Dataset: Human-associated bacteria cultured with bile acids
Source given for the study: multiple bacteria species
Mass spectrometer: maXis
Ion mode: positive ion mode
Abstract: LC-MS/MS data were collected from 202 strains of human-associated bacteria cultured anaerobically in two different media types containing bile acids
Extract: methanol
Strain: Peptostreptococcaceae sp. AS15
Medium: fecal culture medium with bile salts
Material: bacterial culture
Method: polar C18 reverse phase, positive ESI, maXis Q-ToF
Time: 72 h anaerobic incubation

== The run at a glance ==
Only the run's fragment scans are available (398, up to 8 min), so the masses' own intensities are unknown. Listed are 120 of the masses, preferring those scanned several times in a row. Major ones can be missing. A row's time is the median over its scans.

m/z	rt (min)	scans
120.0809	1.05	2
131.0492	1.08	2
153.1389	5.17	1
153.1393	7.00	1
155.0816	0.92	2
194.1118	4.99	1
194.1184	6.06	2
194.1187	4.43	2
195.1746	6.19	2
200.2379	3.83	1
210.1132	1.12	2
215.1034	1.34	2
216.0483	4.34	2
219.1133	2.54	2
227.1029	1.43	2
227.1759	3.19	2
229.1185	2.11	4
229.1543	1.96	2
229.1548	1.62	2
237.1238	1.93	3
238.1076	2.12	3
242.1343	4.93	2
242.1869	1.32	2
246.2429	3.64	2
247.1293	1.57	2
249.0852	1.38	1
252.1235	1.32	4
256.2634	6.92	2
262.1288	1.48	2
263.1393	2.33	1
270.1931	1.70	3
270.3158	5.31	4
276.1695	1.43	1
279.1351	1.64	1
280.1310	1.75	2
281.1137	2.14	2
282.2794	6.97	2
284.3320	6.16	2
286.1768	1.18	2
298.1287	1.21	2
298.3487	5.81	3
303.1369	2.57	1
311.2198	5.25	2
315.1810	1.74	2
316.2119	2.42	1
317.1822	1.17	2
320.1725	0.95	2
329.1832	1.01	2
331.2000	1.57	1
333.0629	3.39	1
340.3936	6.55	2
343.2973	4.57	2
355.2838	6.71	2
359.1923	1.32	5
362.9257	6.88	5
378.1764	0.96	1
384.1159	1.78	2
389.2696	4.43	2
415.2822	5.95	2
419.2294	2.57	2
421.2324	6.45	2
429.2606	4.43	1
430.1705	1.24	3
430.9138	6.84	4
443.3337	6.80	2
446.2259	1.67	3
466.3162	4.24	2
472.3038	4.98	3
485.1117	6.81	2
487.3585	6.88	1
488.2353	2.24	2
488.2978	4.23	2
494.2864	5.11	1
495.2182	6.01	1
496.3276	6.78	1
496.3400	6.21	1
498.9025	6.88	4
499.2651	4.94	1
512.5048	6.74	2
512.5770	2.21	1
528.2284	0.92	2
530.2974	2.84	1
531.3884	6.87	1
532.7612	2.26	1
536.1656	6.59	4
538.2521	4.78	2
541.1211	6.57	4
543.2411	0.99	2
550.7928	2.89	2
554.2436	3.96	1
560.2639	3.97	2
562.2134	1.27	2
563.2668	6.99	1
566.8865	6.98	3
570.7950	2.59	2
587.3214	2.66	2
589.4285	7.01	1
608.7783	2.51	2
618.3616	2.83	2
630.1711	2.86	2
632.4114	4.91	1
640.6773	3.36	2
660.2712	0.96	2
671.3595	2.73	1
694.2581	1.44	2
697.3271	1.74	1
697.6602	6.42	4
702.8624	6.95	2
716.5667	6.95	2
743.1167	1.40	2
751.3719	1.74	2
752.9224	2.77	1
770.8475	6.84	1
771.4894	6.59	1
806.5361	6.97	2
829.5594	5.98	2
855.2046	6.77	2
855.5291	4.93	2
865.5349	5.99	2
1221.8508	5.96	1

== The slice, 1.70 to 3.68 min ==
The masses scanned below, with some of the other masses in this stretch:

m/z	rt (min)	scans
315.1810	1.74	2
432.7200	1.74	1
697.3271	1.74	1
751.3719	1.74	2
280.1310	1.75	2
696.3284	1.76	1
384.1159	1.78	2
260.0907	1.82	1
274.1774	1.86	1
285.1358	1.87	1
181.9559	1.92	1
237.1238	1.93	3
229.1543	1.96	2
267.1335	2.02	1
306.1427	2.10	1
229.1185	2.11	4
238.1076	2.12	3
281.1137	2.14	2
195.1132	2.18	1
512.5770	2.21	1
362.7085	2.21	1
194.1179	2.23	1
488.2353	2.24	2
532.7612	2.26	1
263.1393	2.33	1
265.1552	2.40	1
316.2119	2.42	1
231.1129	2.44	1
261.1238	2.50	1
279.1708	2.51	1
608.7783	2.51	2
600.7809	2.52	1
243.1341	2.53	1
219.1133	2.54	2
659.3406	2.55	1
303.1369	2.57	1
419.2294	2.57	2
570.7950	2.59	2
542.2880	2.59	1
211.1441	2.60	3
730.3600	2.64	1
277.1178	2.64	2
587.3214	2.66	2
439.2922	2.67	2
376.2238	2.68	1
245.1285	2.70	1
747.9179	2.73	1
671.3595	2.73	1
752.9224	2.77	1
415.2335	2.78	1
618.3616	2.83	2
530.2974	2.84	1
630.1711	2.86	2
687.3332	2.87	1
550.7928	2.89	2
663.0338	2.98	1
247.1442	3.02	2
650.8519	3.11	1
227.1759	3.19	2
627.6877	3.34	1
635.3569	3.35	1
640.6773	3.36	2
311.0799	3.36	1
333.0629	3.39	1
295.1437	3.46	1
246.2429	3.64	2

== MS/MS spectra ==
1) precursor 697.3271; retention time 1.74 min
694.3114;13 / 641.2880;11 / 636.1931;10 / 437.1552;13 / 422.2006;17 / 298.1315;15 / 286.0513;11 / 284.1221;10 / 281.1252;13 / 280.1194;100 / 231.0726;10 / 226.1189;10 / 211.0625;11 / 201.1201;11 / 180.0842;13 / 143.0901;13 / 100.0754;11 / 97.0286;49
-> By mass alone: 97.0286 C5H5O2+. No confident formula. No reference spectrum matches.

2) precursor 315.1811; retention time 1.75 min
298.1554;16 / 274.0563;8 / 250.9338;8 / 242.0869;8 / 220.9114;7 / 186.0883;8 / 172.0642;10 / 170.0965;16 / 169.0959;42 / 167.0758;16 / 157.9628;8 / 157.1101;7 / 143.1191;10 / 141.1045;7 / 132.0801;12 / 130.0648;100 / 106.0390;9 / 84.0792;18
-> Best ion formula, uncertain: C17H23N4O2+. Confidence 0.54.
Annotated peaks: 106.0390 C5H4N3+ | 130.0648 C9H8N+ | 132.0801 C9H10N+ | 298.1554 C17H20N3O2+ (loss of NH3)

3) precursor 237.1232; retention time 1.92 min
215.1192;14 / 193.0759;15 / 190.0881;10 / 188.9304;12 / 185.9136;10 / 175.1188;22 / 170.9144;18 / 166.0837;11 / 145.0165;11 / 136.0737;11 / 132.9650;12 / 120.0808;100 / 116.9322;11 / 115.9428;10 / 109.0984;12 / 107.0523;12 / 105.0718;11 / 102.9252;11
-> Best ion formula, uncertain: C12H17N2O3+. Much of the strong signal is not assigned to this ion.

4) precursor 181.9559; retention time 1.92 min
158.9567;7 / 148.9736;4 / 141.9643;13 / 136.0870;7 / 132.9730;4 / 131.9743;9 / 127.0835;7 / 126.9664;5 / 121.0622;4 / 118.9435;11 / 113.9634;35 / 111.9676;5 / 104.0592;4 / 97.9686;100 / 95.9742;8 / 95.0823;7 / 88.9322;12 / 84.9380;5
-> Likely inorganic or metal-containing ion. Confidence 0.65.

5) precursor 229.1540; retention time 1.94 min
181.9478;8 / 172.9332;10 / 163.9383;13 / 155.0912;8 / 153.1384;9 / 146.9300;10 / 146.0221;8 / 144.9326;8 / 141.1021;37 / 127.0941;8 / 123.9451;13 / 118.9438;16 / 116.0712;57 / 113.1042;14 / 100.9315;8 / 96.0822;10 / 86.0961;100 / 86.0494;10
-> Likely formula C11H20N2O3 ([M+H]+, ion C11H21N2O3+). Confidence 0.78. Class: Carboxylic acids and derivatives.
Candidates for C11H20N2O3 [M+H]+, with the chance of each: 13% Leucylproline, CC(C)CC(N)C(=O)N1CCCC1C(=O)O | 6% H-Ile-Pro-OH, CCC(C)C(N)C(=O)N1CCCC1C(=O)O | 5% CC(C)(C)C(N)C(=O)N1CCCC1C(=O)O | 76% not listed
Annotated peaks: 86.0961 C5H12N+ | 116.0712 C5H10NO2+ | 141.1021 C7H13N2O+ (loss of C4H8O2) | 153.1384 C9H17N2+ (loss of C2H4O3)

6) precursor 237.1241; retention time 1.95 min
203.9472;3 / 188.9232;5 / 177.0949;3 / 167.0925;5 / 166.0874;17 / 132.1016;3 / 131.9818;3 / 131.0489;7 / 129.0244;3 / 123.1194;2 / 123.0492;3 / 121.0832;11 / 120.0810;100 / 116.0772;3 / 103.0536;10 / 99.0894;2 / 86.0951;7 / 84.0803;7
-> Likely formula C12H16N2O3 ([M+H]+, ion C12H17N2O3+). Confidence 0.89. Class: Carboxylic acids and derivatives. A better scan would help confirm this.
Candidates for C12H16N2O3 [M+H]+, with the chance of each: 15% Ala-phe, CC(N)C(=O)NC(Cc1ccccc1)C(=O)O | 85% not listed
Annotated peaks: 84.0803 C5H10N+ | 103.0536 C8H7+ | 120.0810 C8H10N+ | 131.0489 C9H7O+

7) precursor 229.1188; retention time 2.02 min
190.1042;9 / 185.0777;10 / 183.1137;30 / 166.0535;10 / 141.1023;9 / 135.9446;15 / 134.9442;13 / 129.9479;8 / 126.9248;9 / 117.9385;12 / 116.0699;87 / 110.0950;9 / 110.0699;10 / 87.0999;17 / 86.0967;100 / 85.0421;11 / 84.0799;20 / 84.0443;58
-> Likely formula C10H16N2O4 ([M+H]+, ion C10H17N2O4+). Confidence 0.74.
Annotated peaks: 84.0443 C4H6NO+ | 84.0799 C5H10N+ | 86.0967 C5H12N+ | 116.0699 C5H10NO2+ | 141.1023 C7H13N2O+ (loss of C3H4O3) | 183.1137 C9H15N2O2+ (loss of CH2O2)

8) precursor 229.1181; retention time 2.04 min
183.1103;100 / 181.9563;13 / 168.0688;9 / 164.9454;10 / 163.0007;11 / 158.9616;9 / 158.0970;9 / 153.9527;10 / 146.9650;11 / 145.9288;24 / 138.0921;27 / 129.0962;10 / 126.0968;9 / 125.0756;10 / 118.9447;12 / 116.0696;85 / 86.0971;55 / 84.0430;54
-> Likely formula C10H16N2O4 ([M+H]+, ion C10H17N2O4+).

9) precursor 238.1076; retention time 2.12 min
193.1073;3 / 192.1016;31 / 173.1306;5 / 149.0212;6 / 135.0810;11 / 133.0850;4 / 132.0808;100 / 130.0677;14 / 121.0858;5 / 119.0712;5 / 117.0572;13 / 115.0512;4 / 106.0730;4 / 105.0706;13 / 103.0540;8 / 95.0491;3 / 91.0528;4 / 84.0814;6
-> [M+H]+ of C12H15NO4; a weak lead is 2-[(2-methoxyacetyl)amino]-3-phenylpropanoic acid, COCC(=O)NC(Cc1ccccc1)C(=O)O or something close to it. Confidence 0.51. Class: Carboxylic acids and derivatives.
Candidates for C12H15NO4 [M+H]+, with the chance of each: 34% 2-[(2-methoxyacetyl)amino]-3-phenylpropanoic acid, COCC(=O)NC(Cc1ccccc1)C(=O)O | 5% N-lactoyl-phenylalanine, CC(O)C(=O)NC(Cc1ccccc1)C(=O)O | 61% not listed
Annotated peaks: 84.0814 C5H10N+ | 103.0540 C8H7+ | 105.0706 C8H9+ | 117.0572 C8H7N+• | 119.0712 C5H11O3+ | 132.0808 C9H10N+ | 135.0810 C9H11O+ | 192.1016 C11H14NO2+ (loss of CH2O2)

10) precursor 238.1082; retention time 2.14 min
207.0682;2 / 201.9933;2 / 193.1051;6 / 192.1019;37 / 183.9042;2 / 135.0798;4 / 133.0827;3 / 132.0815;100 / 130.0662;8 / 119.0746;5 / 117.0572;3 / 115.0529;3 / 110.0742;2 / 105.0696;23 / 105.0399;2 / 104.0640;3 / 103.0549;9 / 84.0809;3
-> [M+H]+ of C12H15NO4; a weak lead is 2-[(2-methoxyacetyl)amino]-3-phenylpropanoic acid, COCC(=O)NC(Cc1ccccc1)C(=O)O or something close to it. Confidence 0.51. Class: Carboxylic acids and derivatives.
Candidates for C12H15NO4 [M+H]+, with the chance of each: 34% 2-[(2-methoxyacetyl)amino]-3-phenylpropanoic acid, COCC(=O)NC(Cc1ccccc1)C(=O)O | 5% N-lactoyl-phenylalanine, CC(O)C(=O)NC(Cc1ccccc1)C(=O)O | 61% not listed
Annotated peaks: 103.0549 C8H7+ | 105.0696 C8H9+ | 132.0815 C9H10N+ | 135.0798 C9H11O+ | 192.1019 C11H14NO2+ (loss of CH2O2)

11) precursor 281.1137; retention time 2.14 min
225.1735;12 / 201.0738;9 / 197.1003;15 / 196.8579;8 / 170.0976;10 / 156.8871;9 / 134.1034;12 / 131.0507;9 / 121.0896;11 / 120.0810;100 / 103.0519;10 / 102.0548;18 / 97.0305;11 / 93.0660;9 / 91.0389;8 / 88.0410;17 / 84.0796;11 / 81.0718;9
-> Likely formula C13H16N2O5 ([M+H]+, ion C13H17N2O5+). Confidence 0.88. Class: Carboxylic acids and derivatives.
Candidates for C13H16N2O5 [M+H]+, with the chance of each: 39% H-phe-asp-oh, NC(Cc1ccccc1)C(=O)NC(CC(=O)O)C(=O)O | 20% Asp-Phe, NC(CC(=O)O)C(=O)NC(Cc1ccccc1)C(=O)O | 5% beta-aspartyl-phenylalanine, NC(CC(=O)NC(Cc1ccccc1)C(=O)O)C(=O)O | 36% not listed
Annotated peaks: 91.0389 C3H7O3+ | 93.0660 C2H9N2O2+ | 102.0548 C4H8NO2+ | 120.0810 C8H10N+

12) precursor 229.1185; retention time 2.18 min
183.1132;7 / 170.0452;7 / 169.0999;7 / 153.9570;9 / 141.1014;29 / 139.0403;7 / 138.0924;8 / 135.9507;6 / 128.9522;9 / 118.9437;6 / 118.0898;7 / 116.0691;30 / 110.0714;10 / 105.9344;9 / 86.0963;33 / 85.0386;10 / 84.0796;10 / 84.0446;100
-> Likely formula C10H16N2O4 ([M+H]+, ion C10H17N2O4+). Confidence 0.73. Class: Carboxylic acids and derivatives.
Annotated peaks: 84.0446 C4H6NO+ | 86.0963 C5H12N+ | 141.1014 C7H13N2O+ (loss of C3H4O3) | 170.0452 C7H8NO4+ (loss of C3H9N) | 183.1132 C9H15N2O2+ (loss of CH2O2)

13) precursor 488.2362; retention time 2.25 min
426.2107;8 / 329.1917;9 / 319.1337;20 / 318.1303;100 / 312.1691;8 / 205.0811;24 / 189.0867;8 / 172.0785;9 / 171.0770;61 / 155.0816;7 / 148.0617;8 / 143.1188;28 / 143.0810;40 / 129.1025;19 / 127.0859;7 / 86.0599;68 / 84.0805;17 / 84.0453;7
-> Likely formula C20H33N5O9 ([M+H]+, ion C20H34N5O9+). Confidence 0.75.
Candidates for C20H33N5O9 [M+H]+, with the chance of each: 25% CC(C)CC(NC(=O)CN)C(=O)N1CC(O)CC1C(=O)NCC(=O)NC(CCC(=O)O)C(=O)O | 3% CCC(C)C(NC(=O)CN)C(=O)N1CC(O)CC1C(=O)NCC(=O)NC(CCC(=O)O)C(=O)O (in silico) | 72% not listed
Annotated peaks: 84.0453 C4H6NO+ | 84.0805 C5H10N+ | 86.0599 C4H8NO+ | 127.0859 C6H11N2O+ | 129.1025 C6H13N2O+ | 143.0810 C6H11N2O2+ | 143.1188 C7H15N2O+ | 148.0617 C6H6N5+ | 155.0816 C7H11N2O2+ | 171.0770 C7H11N2O3+ | 189.0867 C7H13N2O4+ | 205.0811 C7H13N2O5+ | 312.1691 C18H22N3O2+ | 318.1303 C12H20N3O7+ | 329.1917 C12H29N2O8+

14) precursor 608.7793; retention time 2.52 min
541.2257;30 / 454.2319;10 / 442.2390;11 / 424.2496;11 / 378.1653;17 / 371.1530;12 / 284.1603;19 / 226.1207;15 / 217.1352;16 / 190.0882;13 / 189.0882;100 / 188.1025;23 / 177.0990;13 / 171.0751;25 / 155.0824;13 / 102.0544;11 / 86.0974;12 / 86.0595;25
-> By mass alone: 102.0544 C4H8NO2+, 86.0974 C5H12N+, 86.0595 C4H8NO+. No confident formula. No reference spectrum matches.

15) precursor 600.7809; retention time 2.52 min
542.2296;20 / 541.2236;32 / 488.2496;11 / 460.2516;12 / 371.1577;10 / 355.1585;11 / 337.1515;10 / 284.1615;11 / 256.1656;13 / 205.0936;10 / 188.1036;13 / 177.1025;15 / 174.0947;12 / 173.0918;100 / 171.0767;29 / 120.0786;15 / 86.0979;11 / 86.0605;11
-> By mass alone: 173.0918 C7H13N2O3+, 86.0605 C4H8NO+. No confident formula. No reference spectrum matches.

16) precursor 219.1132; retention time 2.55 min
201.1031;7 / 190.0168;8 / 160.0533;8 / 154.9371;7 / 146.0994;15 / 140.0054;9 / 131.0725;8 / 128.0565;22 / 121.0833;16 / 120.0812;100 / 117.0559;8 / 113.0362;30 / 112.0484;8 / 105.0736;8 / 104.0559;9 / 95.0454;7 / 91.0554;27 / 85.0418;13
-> Likely formula C12H14N2O2 ([M+H]+, ion C12H15N2O2+).

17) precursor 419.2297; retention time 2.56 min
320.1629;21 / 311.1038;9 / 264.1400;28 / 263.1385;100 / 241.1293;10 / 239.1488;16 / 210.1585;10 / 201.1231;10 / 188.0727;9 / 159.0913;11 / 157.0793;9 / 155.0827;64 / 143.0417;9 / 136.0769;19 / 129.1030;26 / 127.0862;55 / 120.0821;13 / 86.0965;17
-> Best ion formula, uncertain: C21H31N4O5+. Confidence 0.54.
Annotated peaks: 86.0965 C5H12N+ | 127.0862 C6H11N2O+ | 129.1030 C6H13N2O+ | 159.0913 C10H11N2+ | 201.1231 C9H17N2O3+ | 239.1488 C11H19N4O2+ | 241.1293 C10H17N4O3+ | 263.1385 C14H19N2O3+

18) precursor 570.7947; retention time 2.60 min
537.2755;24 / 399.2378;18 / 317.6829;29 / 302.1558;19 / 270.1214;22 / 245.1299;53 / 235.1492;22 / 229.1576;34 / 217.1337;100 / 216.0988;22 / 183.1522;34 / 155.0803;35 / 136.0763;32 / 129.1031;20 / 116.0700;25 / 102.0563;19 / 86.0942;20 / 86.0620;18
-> By mass alone: 136.0763 C8H10NO+, 129.1031 C6H13N2O+, 116.0700 C5H10NO2+. No confident formula. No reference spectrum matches.

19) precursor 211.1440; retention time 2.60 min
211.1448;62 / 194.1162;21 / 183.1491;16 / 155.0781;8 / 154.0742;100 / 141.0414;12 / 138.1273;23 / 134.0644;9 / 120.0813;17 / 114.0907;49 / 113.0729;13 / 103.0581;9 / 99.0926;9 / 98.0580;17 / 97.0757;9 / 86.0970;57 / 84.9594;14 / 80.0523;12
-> [M+H]+ of C11H18N2O2; a weak lead is Cyclo(proline-leucine), CC(C)CC1NC(=O)C2CCCN2C1=O or something close to it. Confidence 0.58. Class: Carboxylic acids and derivatives.
Annotated peaks: 86.0970 C5H12N+ | 97.0757 C5H9N2+ | 99.0926 C5H11N2+ | 114.0907 C6H12NO+ (loss of C5H7NO) | 120.0813 C8H10N+ (loss of C3H9NO2) | 138.1273 C9H16N+ (loss of C2H3NO2) | 154.0742 C7H10N2O2+• | 183.1491 C10H19N2O+ (loss of CO) | 211.1448 precursor

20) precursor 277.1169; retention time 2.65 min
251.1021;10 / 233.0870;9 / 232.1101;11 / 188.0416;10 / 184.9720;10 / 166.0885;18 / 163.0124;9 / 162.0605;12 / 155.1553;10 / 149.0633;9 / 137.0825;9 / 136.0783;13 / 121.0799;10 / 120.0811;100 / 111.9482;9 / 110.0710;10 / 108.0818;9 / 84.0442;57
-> The ion is C14H17N2O4+. Confidence 0.96. Class: Carboxylic acids and derivatives. A better scan would help confirm this.
Candidates for C14H18N2O5 [M+H-H2O]+, with the chance of each: 24% Glutamylphenylalanine, NC(CCC(=O)NC(Cc1ccccc1)C(=O)O)C(=O)O | 76% not listed
Annotated peaks: 84.0442 C4H6NO+ | 120.0811 C8H10N+ | 251.1021 C12H15N2O4+ (loss of C2H2)

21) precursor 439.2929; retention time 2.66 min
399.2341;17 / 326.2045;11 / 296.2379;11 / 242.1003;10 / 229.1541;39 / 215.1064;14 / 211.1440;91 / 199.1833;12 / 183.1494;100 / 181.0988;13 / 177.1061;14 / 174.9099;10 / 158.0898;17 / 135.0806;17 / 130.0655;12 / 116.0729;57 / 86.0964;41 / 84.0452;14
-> Likely formula C22H38N4O5 ([M+H]+, ion C22H39N4O5+). A better scan would help confirm this. Confidence 0.91.
Candidates for C22H38N4O5 [M+H]+, with the chance of each: 6% CCC(C)C(N)C(=O)N1CCCC1C(=O)NC(CC(C)C)C(=O)N1CCCC1C(=O)O (in silico) | 6% CC(C)CC(N)C(=O)N1CCCC1C(=O)NC(CC(C)C)C(=O)N1CCCC1C(=O)O (in silico) | 4% CCC(C)C(NC(=O)C1CCCN1C(=O)C(N)CC(C)C)C(=O)N1CCCC1C(=O)O (in silico) | 84% not listed
Annotated peaks: 84.0452 C4H6NO+ | 86.0964 C5H12N+ | 130.0655 C9H8N+ | 135.0806 C9H11O+ | 183.1494 C10H19N2O+ | 211.1440 C11H19N2O2+ | 215.1064 C14H15O2+ | 229.1541 C11H21N2O3+ | 242.1003 C9H14N4O4+• | 296.2379 C21H30N+

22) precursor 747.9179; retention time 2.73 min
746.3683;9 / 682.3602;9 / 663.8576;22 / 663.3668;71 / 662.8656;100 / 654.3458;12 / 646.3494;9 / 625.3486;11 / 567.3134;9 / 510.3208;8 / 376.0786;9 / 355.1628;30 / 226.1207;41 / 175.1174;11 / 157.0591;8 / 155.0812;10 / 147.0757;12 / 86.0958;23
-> By mass alone: 147.0757 C5H11N2O3+, 86.0958 C5H12N+. No confident formula. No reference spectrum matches.

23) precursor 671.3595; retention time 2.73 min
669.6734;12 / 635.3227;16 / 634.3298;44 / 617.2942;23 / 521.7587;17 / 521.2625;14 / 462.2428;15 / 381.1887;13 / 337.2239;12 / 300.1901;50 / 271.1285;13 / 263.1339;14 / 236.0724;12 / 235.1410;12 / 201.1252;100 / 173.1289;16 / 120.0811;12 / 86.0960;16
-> By mass alone: 120.0811 C8H10N+, 86.0960 C5H12N+. No confident formula. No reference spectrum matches.

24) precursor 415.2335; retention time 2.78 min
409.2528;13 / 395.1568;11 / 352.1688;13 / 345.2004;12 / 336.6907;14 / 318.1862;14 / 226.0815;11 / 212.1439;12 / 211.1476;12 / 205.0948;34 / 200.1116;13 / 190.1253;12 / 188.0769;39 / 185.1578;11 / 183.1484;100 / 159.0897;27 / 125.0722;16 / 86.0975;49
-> Best ion formula, uncertain: C22H31N4O4+.

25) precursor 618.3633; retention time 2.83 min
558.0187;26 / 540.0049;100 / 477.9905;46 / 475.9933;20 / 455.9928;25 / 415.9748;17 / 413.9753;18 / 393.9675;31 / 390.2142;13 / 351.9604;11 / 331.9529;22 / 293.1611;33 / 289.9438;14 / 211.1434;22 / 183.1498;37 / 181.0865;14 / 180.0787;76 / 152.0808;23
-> No confident formula. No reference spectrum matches.

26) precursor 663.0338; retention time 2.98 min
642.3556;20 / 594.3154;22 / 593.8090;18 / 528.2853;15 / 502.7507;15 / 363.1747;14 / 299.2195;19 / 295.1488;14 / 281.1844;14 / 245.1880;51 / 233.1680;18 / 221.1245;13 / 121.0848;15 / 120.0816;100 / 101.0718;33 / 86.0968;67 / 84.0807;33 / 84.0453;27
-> By mass alone: 120.0816 C8H10N+, 101.0718 C4H9N2O+, 86.0968 C5H12N+, 84.0807 C5H10N+, 84.0453 C4H6NO+. No confident formula. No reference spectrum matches.

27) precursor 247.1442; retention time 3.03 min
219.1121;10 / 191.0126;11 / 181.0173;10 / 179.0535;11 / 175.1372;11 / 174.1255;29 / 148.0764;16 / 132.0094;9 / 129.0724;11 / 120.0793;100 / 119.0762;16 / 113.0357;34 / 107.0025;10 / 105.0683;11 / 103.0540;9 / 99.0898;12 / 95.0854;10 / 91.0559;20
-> Best ion formula, uncertain: C14H19N2O2+.

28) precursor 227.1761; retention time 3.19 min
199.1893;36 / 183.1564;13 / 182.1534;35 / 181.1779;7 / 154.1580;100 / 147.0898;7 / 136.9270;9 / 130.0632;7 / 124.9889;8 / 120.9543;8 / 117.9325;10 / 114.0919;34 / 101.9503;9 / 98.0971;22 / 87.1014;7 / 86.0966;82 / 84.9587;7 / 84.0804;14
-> The ion is C12H23N2O2+. Confidence 0.98. Class: Carboxylic acids and derivatives. A better scan would help confirm this.
Candidates, with the chance of each: 10% Leucylleucine, CC(C)CC(N)C(=O)NC(CC(C)C)C(=O)O as [M+H-H2O]+ | 9% Cyclo(L-leucyl-leucyl), CC(C)CC1NC(=O)C(CC(C)C)NC1=O as [M+H]+ | 7% Cyclo-(Leu-Ile), CCC(C)C1N=C(O)C(CC(C)C)N=C1O as [M+H]+ | 74% not listed
Annotated peaks: 84.0804 C5H10N+ | 86.0966 C5H12N+ | 98.0971 C6H12N+ | 114.0919 C6H12NO+ | 154.1580 C10H20N+ (loss of C2H3NO2) | 182.1534 C11H20NO+ (loss of CH3NO)

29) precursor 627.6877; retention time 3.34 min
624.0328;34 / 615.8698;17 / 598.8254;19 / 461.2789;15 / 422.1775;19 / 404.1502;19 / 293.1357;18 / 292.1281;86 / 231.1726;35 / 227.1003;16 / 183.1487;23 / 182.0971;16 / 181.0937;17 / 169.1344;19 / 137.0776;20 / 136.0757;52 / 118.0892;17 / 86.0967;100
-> By mass alone: 169.1344 C9H17N2O+, 86.0967 C5H12N+. No confident formula. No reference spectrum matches.

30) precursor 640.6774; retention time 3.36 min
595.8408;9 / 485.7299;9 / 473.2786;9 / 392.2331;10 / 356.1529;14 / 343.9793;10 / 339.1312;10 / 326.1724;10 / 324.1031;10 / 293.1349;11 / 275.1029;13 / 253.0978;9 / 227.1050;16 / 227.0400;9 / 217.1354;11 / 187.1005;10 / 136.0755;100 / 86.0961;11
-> By mass alone: 86.0961 C5H12N+. No confident formula. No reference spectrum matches.

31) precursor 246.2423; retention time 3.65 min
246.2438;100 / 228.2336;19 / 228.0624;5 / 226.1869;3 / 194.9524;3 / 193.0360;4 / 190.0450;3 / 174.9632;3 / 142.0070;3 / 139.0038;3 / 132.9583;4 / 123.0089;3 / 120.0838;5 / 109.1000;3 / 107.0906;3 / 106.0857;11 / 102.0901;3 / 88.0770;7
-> Best ion formula, uncertain: C14H32NO2+.

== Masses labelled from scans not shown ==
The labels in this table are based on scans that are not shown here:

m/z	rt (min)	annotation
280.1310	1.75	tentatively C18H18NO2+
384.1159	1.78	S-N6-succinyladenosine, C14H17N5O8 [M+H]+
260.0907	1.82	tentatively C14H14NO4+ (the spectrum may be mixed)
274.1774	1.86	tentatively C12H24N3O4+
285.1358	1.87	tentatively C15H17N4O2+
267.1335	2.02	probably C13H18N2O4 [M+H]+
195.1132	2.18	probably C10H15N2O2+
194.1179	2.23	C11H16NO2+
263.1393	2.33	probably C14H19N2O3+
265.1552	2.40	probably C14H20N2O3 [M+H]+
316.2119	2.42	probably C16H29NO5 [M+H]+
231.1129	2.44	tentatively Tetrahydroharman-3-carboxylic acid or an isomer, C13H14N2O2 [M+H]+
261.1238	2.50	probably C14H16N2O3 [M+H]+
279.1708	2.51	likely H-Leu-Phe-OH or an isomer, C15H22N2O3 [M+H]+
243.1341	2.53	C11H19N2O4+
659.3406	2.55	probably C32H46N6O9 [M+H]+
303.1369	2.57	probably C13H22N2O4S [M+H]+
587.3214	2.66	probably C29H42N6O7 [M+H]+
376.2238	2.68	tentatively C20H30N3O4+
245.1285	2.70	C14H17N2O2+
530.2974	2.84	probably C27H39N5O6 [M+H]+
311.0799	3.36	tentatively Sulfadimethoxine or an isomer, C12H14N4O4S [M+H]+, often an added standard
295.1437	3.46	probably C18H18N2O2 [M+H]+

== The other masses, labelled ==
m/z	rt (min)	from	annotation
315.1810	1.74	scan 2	tentatively C17H23N4O2+
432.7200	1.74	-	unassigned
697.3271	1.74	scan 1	unassigned
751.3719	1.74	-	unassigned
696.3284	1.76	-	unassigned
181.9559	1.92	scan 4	probably an inorganic or metal-containing ion
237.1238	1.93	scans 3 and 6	probably C12H16N2O3 [M+H]+
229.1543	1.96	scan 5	probably C11H20N2O3 [M+H]+
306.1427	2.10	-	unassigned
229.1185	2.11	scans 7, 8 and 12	probably C10H16N2O4 [M+H]+
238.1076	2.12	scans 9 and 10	tentatively 2-[(2-methoxyacetyl)amino]-3-phenylpropanoic acid or an isomer, C12H15NO4 [M+H]+
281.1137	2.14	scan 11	probably C13H16N2O5 [M+H]+
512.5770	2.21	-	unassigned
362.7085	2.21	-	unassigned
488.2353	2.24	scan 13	probably C20H33N5O9 [M+H]+
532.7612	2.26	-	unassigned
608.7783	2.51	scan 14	unassigned
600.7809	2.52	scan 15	unassigned
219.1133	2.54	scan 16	probably C12H14N2O2 [M+H]+
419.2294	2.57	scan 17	tentatively C21H31N4O5+
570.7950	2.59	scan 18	unassigned
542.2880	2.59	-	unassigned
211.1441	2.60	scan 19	tentatively Cyclo(proline-leucine) or an isomer, C11H18N2O2 [M+H]+
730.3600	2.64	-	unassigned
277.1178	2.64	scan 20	probably C14H17N2O4+
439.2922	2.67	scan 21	probably C22H38N4O5 [M+H]+
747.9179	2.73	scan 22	unassigned
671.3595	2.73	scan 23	unassigned
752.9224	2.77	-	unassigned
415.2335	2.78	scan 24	tentatively C22H31N4O4+
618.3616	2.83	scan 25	unassigned
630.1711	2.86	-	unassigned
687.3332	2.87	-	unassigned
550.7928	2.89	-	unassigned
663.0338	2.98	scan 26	unassigned
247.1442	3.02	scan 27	tentatively C14H19N2O2+
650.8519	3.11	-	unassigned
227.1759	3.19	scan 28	probably C12H23N2O2+
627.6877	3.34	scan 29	unassigned
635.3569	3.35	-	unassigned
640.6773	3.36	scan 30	unassigned
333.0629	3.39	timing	probably [M+Na]+ of the molecule that gives 311.0799 (tentatively Sulfadimethoxine or an isomer), often an added standard
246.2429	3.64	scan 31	tentatively C14H32NO2+

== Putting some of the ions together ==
- At 3.36 min, 2 masses probably come from one molecule, tentatively Sulfadimethoxine or an isomer (C12H14N4O4S), often an added standard: 311.0799 [M+H]+ and 333.0629 [M+Na]+.